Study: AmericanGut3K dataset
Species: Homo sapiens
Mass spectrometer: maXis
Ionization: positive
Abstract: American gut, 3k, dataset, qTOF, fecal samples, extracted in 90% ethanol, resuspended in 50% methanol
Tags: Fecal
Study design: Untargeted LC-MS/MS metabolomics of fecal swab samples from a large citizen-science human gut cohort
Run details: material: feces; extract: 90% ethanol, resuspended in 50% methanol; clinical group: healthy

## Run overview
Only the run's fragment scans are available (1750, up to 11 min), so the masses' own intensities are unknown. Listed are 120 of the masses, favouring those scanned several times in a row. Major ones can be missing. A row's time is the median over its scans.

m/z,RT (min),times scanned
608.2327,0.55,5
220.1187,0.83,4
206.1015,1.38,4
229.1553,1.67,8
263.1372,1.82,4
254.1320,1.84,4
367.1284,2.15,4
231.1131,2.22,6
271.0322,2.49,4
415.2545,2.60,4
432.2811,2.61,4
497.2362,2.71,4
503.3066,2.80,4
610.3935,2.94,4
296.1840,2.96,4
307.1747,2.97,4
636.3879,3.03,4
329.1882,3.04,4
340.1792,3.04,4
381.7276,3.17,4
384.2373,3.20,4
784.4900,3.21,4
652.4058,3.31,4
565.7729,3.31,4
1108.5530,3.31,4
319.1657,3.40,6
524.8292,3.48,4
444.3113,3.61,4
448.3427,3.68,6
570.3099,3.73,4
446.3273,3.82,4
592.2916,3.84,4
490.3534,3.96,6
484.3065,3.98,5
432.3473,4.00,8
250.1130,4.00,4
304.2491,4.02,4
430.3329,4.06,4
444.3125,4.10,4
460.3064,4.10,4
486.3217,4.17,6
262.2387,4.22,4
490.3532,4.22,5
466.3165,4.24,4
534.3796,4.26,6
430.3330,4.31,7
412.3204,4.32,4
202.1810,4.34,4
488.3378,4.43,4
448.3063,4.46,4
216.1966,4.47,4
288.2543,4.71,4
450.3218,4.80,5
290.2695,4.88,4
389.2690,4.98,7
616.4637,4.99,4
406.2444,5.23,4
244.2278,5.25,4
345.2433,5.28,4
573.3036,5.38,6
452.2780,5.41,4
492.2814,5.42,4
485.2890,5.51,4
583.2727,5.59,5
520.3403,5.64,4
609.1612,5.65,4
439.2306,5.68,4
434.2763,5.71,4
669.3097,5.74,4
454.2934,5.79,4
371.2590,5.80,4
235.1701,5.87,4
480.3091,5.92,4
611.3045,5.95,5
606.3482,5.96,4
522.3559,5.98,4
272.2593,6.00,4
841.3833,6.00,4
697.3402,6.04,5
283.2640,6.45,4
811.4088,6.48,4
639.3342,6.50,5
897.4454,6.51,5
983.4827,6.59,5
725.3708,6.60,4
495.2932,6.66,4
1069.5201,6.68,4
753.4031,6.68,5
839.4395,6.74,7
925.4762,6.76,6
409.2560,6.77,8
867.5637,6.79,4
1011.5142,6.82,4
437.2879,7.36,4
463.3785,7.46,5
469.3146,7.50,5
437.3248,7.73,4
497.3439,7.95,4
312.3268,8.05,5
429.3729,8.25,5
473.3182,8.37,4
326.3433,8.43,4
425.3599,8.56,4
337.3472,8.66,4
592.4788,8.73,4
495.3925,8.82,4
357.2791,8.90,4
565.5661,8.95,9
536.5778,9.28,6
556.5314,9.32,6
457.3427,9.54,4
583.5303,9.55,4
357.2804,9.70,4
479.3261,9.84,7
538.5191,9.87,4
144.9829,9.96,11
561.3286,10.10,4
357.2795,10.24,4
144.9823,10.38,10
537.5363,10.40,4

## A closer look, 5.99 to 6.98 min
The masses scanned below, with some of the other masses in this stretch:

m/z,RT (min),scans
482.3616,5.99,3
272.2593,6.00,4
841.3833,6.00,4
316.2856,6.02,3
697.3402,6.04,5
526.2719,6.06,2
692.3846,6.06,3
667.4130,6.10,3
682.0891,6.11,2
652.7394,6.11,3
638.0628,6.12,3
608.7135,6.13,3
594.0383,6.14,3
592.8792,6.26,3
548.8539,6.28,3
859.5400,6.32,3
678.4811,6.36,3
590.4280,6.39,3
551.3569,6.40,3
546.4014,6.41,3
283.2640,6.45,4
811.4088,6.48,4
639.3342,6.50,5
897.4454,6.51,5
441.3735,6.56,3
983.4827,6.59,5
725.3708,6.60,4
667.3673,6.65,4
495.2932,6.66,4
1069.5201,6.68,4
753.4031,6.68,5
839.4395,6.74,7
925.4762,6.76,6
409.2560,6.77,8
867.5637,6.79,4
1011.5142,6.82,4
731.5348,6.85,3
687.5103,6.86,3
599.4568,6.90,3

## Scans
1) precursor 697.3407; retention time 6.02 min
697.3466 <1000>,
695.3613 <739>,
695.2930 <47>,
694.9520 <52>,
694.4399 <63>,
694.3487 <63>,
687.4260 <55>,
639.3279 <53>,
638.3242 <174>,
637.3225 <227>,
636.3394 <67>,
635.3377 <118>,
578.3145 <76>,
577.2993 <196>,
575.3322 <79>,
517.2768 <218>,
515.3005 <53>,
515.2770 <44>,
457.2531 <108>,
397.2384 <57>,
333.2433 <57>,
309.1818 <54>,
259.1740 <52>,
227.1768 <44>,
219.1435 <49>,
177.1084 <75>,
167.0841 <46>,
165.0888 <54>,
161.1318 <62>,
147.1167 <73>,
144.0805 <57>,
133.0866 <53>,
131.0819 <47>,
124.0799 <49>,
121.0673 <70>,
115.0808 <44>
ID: Precursor loses C6H12O6 to 517.2768. Small ions: 161.1318 C12H17+, 147.1167 C11H15+, 144.0805 C10H10N+, 133.0866 C6H13O3+. Formula: undetermined. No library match.

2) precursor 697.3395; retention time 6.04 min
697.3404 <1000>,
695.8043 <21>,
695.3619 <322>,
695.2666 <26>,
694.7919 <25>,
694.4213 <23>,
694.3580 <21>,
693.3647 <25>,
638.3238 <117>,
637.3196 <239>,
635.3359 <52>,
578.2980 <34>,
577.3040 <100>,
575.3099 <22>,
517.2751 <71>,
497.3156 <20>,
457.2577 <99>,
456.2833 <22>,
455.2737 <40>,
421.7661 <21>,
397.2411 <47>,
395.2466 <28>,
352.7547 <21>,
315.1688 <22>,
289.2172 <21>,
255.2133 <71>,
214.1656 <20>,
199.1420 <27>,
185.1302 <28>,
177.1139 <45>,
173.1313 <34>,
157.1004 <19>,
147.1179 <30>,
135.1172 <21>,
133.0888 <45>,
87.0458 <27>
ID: Tentative composition C33H54NaO14+. A better scan would help confirm this.
Fragment ions: m/z 697.3404 C33H54NaO14+ (precursor); m/z 635.3359 C32H52NaO11+ loss of CH2O3; m/z 517.2751 C27H42NaO8+ loss of C6H12O6; m/z 457.2577 C25H38NaO6+; m/z 455.2737 C26H40NaO5+; m/z 397.2411 C18H37O9+; m/z 289.2172 C19H29O2+; m/z 173.1313 C13H17+; m/z 157.1004 C12H13+; m/z 135.1172 C10H15+

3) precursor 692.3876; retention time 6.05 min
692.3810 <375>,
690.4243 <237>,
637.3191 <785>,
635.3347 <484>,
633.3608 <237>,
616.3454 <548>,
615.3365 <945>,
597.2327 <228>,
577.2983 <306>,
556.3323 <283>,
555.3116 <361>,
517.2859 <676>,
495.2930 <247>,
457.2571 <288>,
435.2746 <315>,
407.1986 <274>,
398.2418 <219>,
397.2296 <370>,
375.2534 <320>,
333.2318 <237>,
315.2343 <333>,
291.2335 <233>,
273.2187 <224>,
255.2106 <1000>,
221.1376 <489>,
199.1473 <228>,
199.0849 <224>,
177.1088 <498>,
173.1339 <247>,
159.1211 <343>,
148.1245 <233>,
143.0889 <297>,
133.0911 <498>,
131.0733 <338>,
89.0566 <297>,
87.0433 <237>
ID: Tentative composition C33H58NO14+. A better scan would help confirm this.
Fragment ions: m/z 692.3810 C33H58NO14+ (precursor); m/z 616.3454 C31H52O12+•; m/z 615.3365 C31H51O12+ loss of C2H7NO2; m/z 577.2983 C31H45O10+; m/z 556.3323 C25H50NO12+ loss of C8H8O2; m/z 555.3116 C29H47O10+ loss of C4H11NO4; m/z 517.2859 C22H45O13+ loss of C11H13NO; m/z 495.2930 C27H43O8+ loss of C6H15NO6; m/z 435.2746 C25H39O6+; m/z 375.2534 C23H35O4+; m/z 255.2106 C19H27+; m/z 221.1376 C10H21O5+; m/z 199.1473 C15H19+; m/z 148.1245 C11H16+•; m/z 131.0733 C9H9N+•; m/z 87.0433 C4H7O2+

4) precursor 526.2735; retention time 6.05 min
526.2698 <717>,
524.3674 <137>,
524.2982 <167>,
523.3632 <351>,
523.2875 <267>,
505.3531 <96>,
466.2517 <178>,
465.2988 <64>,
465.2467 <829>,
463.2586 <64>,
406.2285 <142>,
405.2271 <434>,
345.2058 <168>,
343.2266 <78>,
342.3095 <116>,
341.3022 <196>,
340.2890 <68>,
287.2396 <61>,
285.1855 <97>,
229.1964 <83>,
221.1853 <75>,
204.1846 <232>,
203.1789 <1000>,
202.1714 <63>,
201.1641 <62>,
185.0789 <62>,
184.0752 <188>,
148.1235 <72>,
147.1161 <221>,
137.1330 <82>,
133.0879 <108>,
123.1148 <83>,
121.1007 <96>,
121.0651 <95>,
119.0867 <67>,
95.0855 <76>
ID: Small ions: 147.1161 C11H15+, 137.1330 C10H17+, 121.1007 C9H13+, 121.0651 C8H9O+, 95.0855 C7H11+. Formula: undetermined. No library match.

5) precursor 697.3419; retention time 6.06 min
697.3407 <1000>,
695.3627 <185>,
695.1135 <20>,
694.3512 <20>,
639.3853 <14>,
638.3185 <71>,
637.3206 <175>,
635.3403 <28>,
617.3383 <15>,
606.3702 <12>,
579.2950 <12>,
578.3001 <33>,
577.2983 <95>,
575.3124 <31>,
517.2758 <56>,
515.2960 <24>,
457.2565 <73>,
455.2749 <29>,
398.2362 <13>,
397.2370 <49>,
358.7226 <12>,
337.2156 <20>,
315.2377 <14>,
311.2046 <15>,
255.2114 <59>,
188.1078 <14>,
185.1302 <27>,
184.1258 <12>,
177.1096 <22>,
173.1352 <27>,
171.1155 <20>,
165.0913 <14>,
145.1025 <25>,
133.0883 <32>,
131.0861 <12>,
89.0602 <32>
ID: Tentative composition C33H54NaO14+. A better scan would help confirm this.
Fragment ions: m/z 697.3407 C33H54NaO14+ (precursor); m/z 635.3403 C32H52NaO11+ loss of CH2O3; m/z 517.2758 C27H42NaO8+ loss of C6H12O6; m/z 457.2565 C25H38NaO6+; m/z 455.2749 C26H40NaO5+; m/z 337.2156 C23H29O2+; m/z 311.2046 C14H31O7+; m/z 255.2114 C19H27+; m/z 171.1155 C13H15+; m/z 165.0913 C10H13O2+; m/z 131.0861 C10H11+; m/z 89.0602 C4H9O2+

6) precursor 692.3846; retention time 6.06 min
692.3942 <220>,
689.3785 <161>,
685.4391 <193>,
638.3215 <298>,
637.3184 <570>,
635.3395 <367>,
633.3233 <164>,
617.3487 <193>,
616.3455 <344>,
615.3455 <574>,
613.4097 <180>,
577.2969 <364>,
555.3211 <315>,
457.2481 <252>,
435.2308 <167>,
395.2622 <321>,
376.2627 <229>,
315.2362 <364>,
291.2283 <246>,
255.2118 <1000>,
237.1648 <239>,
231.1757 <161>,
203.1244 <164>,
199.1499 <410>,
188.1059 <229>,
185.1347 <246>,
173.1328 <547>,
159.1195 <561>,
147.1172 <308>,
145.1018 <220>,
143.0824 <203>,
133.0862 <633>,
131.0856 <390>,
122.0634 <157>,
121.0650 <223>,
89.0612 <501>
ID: Tentative composition C33H58NO14+.
Fragment ions: m/z 617.3487 C31H53O12+ loss of C2H5NO2; m/z 616.3455 C31H52O12+•; m/z 577.2969 C31H45O10+; m/z 395.2622 C19H39O8+; m/z 376.2627 C26H34NO+; m/z 255.2118 C19H27+; m/z 237.1648 C18H21+; m/z 188.1059 C12H14NO+; m/z 173.1328 C13H17+; m/z 147.1172 C11H15+; m/z 145.1018 C11H13+; m/z 133.0862 C6H13O3+; m/z 131.0856 C10H11+; m/z 121.0650 C8H9O+

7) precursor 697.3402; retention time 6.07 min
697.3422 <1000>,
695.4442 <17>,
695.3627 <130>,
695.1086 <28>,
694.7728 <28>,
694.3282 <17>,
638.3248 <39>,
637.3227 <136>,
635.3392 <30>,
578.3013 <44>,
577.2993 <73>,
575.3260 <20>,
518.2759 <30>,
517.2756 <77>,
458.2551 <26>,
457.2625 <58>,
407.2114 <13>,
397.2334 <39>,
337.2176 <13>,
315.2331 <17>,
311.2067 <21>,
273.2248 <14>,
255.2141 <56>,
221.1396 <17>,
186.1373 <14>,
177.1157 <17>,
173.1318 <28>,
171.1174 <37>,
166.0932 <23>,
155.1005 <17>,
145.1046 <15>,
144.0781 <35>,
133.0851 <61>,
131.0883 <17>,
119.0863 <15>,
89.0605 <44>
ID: Tentative composition C33H54NaO14+. A better scan would help confirm this.
Fragment ions: m/z 697.3422 C33H54NaO14+ (precursor); m/z 637.3227 C33H49O12+; m/z 635.3392 C32H52NaO11+ loss of CH2O3; m/z 578.3013 C29H47NaO10+•; m/z 575.3260 C25H51O14+ loss of C8H3Na; m/z 517.2756 C27H42NaO8+ loss of C6H12O6; m/z 457.2625 C20H41O11+; m/z 397.2334 C23H34NaO4+; m/z 337.2176 C23H29O2+; m/z 315.2331 C21H31O2+; m/z 311.2067 C14H31O7+; m/z 173.1318 C13H17+; m/z 171.1174 C13H15+; m/z 133.0851 C6H13O3+; m/z 119.0863 C9H11+; m/z 89.0605 C4H9O2+

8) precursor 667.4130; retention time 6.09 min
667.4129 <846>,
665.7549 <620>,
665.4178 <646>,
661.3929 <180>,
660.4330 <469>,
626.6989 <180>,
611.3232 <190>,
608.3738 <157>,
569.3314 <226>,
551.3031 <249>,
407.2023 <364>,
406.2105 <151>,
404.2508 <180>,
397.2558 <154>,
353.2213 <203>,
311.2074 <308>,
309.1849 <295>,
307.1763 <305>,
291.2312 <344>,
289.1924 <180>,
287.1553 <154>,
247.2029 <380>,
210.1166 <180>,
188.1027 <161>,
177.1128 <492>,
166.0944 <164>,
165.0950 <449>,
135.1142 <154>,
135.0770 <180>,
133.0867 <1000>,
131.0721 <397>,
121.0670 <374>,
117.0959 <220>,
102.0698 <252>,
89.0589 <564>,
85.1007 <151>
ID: Small ions: 89.0589 C4H9O2+, 85.1007 C6H13+. Formula: undetermined. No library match.

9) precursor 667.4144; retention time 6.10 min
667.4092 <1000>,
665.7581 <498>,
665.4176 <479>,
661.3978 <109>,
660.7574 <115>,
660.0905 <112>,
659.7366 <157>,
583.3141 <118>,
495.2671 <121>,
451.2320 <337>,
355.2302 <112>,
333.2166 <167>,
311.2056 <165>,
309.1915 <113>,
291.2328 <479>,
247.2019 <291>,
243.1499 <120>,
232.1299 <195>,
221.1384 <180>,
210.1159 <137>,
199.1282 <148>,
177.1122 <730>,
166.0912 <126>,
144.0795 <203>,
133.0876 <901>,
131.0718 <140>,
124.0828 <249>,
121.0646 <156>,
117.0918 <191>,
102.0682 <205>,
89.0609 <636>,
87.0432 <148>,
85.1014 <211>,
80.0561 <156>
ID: Small ions: 117.0918 C6H13O2+, 87.0432 C4H7O2+, 85.1014 C6H13+. Formula: undetermined. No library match.

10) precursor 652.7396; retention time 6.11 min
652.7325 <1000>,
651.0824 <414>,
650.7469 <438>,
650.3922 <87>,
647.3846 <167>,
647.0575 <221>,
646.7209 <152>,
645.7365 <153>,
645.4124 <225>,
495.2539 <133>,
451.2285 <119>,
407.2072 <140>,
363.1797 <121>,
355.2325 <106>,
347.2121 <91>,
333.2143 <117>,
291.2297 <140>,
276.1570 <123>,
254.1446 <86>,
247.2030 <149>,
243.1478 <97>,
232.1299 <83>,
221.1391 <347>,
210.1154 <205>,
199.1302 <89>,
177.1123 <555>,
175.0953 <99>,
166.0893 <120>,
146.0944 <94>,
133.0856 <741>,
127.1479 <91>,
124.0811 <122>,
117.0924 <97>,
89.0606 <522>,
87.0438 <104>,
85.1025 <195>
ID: Small ions: 127.1479 C9H19+, 89.0606 C4H9O2+, 87.0438 C4H7O2+. Formula: undetermined. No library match.

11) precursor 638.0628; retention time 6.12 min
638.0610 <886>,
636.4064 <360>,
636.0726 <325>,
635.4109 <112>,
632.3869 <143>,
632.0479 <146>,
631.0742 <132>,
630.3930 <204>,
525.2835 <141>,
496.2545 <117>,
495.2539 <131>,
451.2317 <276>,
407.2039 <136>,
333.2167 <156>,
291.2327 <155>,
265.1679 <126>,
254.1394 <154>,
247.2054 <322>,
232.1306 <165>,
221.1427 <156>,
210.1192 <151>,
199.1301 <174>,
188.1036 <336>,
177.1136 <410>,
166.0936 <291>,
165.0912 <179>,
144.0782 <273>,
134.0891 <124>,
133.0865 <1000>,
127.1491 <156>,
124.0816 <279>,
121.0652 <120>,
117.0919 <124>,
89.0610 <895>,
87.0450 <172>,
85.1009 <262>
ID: Small ions: 133.0865 C6H13O3+, 121.0652 C8H9O+, 85.1009 C6H13+. Formula: undetermined. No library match.

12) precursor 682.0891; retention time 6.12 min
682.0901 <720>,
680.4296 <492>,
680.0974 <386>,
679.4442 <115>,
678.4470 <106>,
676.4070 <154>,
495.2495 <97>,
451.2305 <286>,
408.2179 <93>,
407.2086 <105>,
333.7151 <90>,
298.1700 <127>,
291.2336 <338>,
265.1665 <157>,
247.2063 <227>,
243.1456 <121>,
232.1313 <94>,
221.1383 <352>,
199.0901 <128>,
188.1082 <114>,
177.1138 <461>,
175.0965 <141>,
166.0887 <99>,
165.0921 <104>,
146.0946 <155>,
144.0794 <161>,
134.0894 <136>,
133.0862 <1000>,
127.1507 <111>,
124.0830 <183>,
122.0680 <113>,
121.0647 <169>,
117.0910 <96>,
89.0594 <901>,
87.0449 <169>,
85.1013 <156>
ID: Small ions: 133.0862 C6H13O3+, 117.0910 C6H13O2+, 89.0594 C4H9O2+, 87.0449 C4H7O2+, 85.1013 C6H13+. Formula: undetermined. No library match.

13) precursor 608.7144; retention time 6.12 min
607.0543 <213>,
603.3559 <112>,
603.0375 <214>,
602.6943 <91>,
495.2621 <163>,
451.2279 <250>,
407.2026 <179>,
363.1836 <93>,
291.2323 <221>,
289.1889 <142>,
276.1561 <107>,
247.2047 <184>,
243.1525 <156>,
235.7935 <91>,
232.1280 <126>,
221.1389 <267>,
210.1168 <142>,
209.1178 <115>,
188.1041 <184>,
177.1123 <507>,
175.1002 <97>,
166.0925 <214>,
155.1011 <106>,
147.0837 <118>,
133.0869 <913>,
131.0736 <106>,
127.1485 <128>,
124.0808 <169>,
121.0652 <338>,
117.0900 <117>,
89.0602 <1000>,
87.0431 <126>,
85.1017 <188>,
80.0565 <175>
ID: Small ions: 127.1485 C9H19+, 121.0652 C8H9O+, 89.0602 C4H9O2+, 87.0431 C4H7O2+, 85.1017 C6H13+. Formula: undetermined. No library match.

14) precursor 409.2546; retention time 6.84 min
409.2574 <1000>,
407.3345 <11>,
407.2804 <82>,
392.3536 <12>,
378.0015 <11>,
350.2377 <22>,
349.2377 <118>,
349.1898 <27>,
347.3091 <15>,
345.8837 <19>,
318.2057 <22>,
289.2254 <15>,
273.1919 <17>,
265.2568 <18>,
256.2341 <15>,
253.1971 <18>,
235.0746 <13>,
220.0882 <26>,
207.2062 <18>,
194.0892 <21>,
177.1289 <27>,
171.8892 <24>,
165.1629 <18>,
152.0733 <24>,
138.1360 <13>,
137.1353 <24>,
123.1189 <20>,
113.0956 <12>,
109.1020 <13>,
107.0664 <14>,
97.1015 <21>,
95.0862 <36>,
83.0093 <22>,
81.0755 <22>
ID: Tentative composition C21H38NaO6+. A better scan would help confirm this.

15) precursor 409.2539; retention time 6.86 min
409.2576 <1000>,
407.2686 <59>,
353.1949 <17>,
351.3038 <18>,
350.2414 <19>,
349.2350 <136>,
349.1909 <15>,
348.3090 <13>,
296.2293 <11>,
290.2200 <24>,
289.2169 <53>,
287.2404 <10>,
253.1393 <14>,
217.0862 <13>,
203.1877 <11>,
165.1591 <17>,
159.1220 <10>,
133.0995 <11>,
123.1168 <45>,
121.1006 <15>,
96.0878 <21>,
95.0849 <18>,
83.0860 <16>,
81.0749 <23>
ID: Tentative composition C21H38NaO6+. A better scan would help confirm this.
Fragment ions: m/z 409.2576 C21H38NaO6+ (precursor); m/z 353.1949 C17H30NaO6+ loss of C4H8; m/z 349.2350 C19H34NaO4+ loss of C2H4O2; m/z 289.2169 C19H29O2+; m/z 253.1393 C12H22NaO4+ loss of C9H16O2; m/z 123.1168 C9H15+; m/z 121.1006 C9H13+; m/z 95.0849 C7H11+; m/z 83.0860 C6H11+

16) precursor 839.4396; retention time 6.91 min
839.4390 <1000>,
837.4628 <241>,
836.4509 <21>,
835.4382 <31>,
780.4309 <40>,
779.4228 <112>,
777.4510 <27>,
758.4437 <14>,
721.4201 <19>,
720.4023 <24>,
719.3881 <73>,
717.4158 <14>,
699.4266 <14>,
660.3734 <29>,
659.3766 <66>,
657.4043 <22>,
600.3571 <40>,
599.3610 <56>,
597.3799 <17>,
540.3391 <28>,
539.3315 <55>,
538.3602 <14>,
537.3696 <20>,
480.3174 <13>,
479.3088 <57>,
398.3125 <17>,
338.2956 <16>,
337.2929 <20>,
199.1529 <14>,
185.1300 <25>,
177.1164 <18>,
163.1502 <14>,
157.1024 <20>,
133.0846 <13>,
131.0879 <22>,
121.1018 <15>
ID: Tentative composition C41H68NaO16+. A better scan would help confirm this.

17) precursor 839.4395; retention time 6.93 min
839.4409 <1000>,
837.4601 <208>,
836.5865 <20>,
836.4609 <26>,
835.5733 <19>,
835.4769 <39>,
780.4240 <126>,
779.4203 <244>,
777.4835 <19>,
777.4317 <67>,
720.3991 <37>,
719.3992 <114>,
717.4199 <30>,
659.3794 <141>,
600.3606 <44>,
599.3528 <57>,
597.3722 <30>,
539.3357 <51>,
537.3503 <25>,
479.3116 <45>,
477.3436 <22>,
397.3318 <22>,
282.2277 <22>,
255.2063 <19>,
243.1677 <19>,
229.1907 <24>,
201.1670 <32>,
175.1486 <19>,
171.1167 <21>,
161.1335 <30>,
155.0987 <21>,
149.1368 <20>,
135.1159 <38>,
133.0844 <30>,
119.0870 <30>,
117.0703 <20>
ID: Tentative composition C41H68NaO16+.
Fragment ions: m/z 839.4409 C41H68NaO16+ (precursor); m/z 600.3606 C33H53NaO8+•; m/z 599.3528 C33H52NaO8+; m/z 597.3722 C34H54NaO7+; m/z 539.3357 C31H48NaO6+; m/z 479.3116 C29H44NaO4+; m/z 477.3436 C25H49O8+; m/z 397.3318 C24H45O4+; m/z 175.1486 C13H19+; m/z 171.1167 C13H15+; m/z 135.1159 C10H15+; m/z 117.0703 C9H9+

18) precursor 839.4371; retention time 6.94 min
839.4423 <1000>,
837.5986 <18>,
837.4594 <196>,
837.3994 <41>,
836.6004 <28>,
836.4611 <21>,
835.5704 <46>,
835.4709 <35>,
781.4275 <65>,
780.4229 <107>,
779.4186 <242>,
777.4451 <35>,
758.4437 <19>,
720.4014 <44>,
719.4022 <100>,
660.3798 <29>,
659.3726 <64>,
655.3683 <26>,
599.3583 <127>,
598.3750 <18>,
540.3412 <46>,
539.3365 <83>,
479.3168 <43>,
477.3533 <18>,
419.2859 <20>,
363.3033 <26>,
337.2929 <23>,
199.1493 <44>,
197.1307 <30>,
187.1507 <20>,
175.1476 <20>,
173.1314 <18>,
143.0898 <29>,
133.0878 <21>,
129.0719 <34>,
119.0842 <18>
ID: Tentative composition C41H68NaO16+. A better scan would help confirm this.
Fragment ions: m/z 839.4423 C41H68NaO16+ (precursor); m/z 720.4014 C37H61NaO12+•; m/z 719.4022 C39H59O12+; m/z 660.3798 C35H57NaO10+•; m/z 659.3726 C35H56NaO10+ loss of C6H12O6; m/z 540.3412 C31H49NaO6+•; m/z 539.3365 C31H48NaO6+; m/z 477.3533 C27H50NaO5+; m/z 175.1476 C13H19+; m/z 173.1314 C13H17+

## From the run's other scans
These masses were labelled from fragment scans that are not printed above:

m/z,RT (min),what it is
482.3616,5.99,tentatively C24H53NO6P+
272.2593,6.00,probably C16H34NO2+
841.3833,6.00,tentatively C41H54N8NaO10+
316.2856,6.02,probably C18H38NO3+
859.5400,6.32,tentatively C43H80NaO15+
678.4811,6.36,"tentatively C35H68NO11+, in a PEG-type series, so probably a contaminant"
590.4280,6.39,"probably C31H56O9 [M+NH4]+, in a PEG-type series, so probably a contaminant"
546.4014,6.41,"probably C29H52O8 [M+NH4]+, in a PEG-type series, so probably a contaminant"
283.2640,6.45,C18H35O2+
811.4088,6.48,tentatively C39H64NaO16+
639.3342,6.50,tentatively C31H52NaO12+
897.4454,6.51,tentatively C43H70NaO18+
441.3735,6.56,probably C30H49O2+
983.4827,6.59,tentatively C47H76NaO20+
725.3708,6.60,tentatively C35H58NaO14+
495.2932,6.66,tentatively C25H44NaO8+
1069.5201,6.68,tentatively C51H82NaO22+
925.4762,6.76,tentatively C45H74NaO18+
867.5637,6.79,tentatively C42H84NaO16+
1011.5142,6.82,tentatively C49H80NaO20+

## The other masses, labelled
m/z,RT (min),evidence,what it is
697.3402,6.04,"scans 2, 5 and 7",tentatively C33H54NaO14+
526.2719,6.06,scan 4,not assigned
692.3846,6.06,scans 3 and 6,tentatively C33H58NO14+
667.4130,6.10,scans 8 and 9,not assigned
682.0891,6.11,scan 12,not assigned
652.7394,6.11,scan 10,not assigned
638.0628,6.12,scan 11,not assigned
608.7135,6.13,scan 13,not assigned
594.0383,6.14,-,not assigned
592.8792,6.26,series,"likely an ethoxylated polymer, in a series 44.026 Da apart in neutral mass"
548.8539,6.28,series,"likely an ethoxylated polymer, in a series 44.026 Da apart in neutral mass"
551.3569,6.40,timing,"probably [M+Na]+ of the molecule that gives 546.4014 (C29H52O8), in a PEG-type series, so probably a contaminant"
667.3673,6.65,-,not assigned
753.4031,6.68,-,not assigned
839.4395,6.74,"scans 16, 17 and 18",tentatively C41H68NaO16+
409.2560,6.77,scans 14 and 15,tentatively C21H38NaO6+
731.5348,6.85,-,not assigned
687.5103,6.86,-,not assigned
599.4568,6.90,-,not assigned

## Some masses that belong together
- At 6.41 min, 2 masses probably come from one molecule, C29H52O8, in a PEG-type series, so probably a contaminant: 546.4014 [M+NH4]+ and 551.3569 [M+Na]+.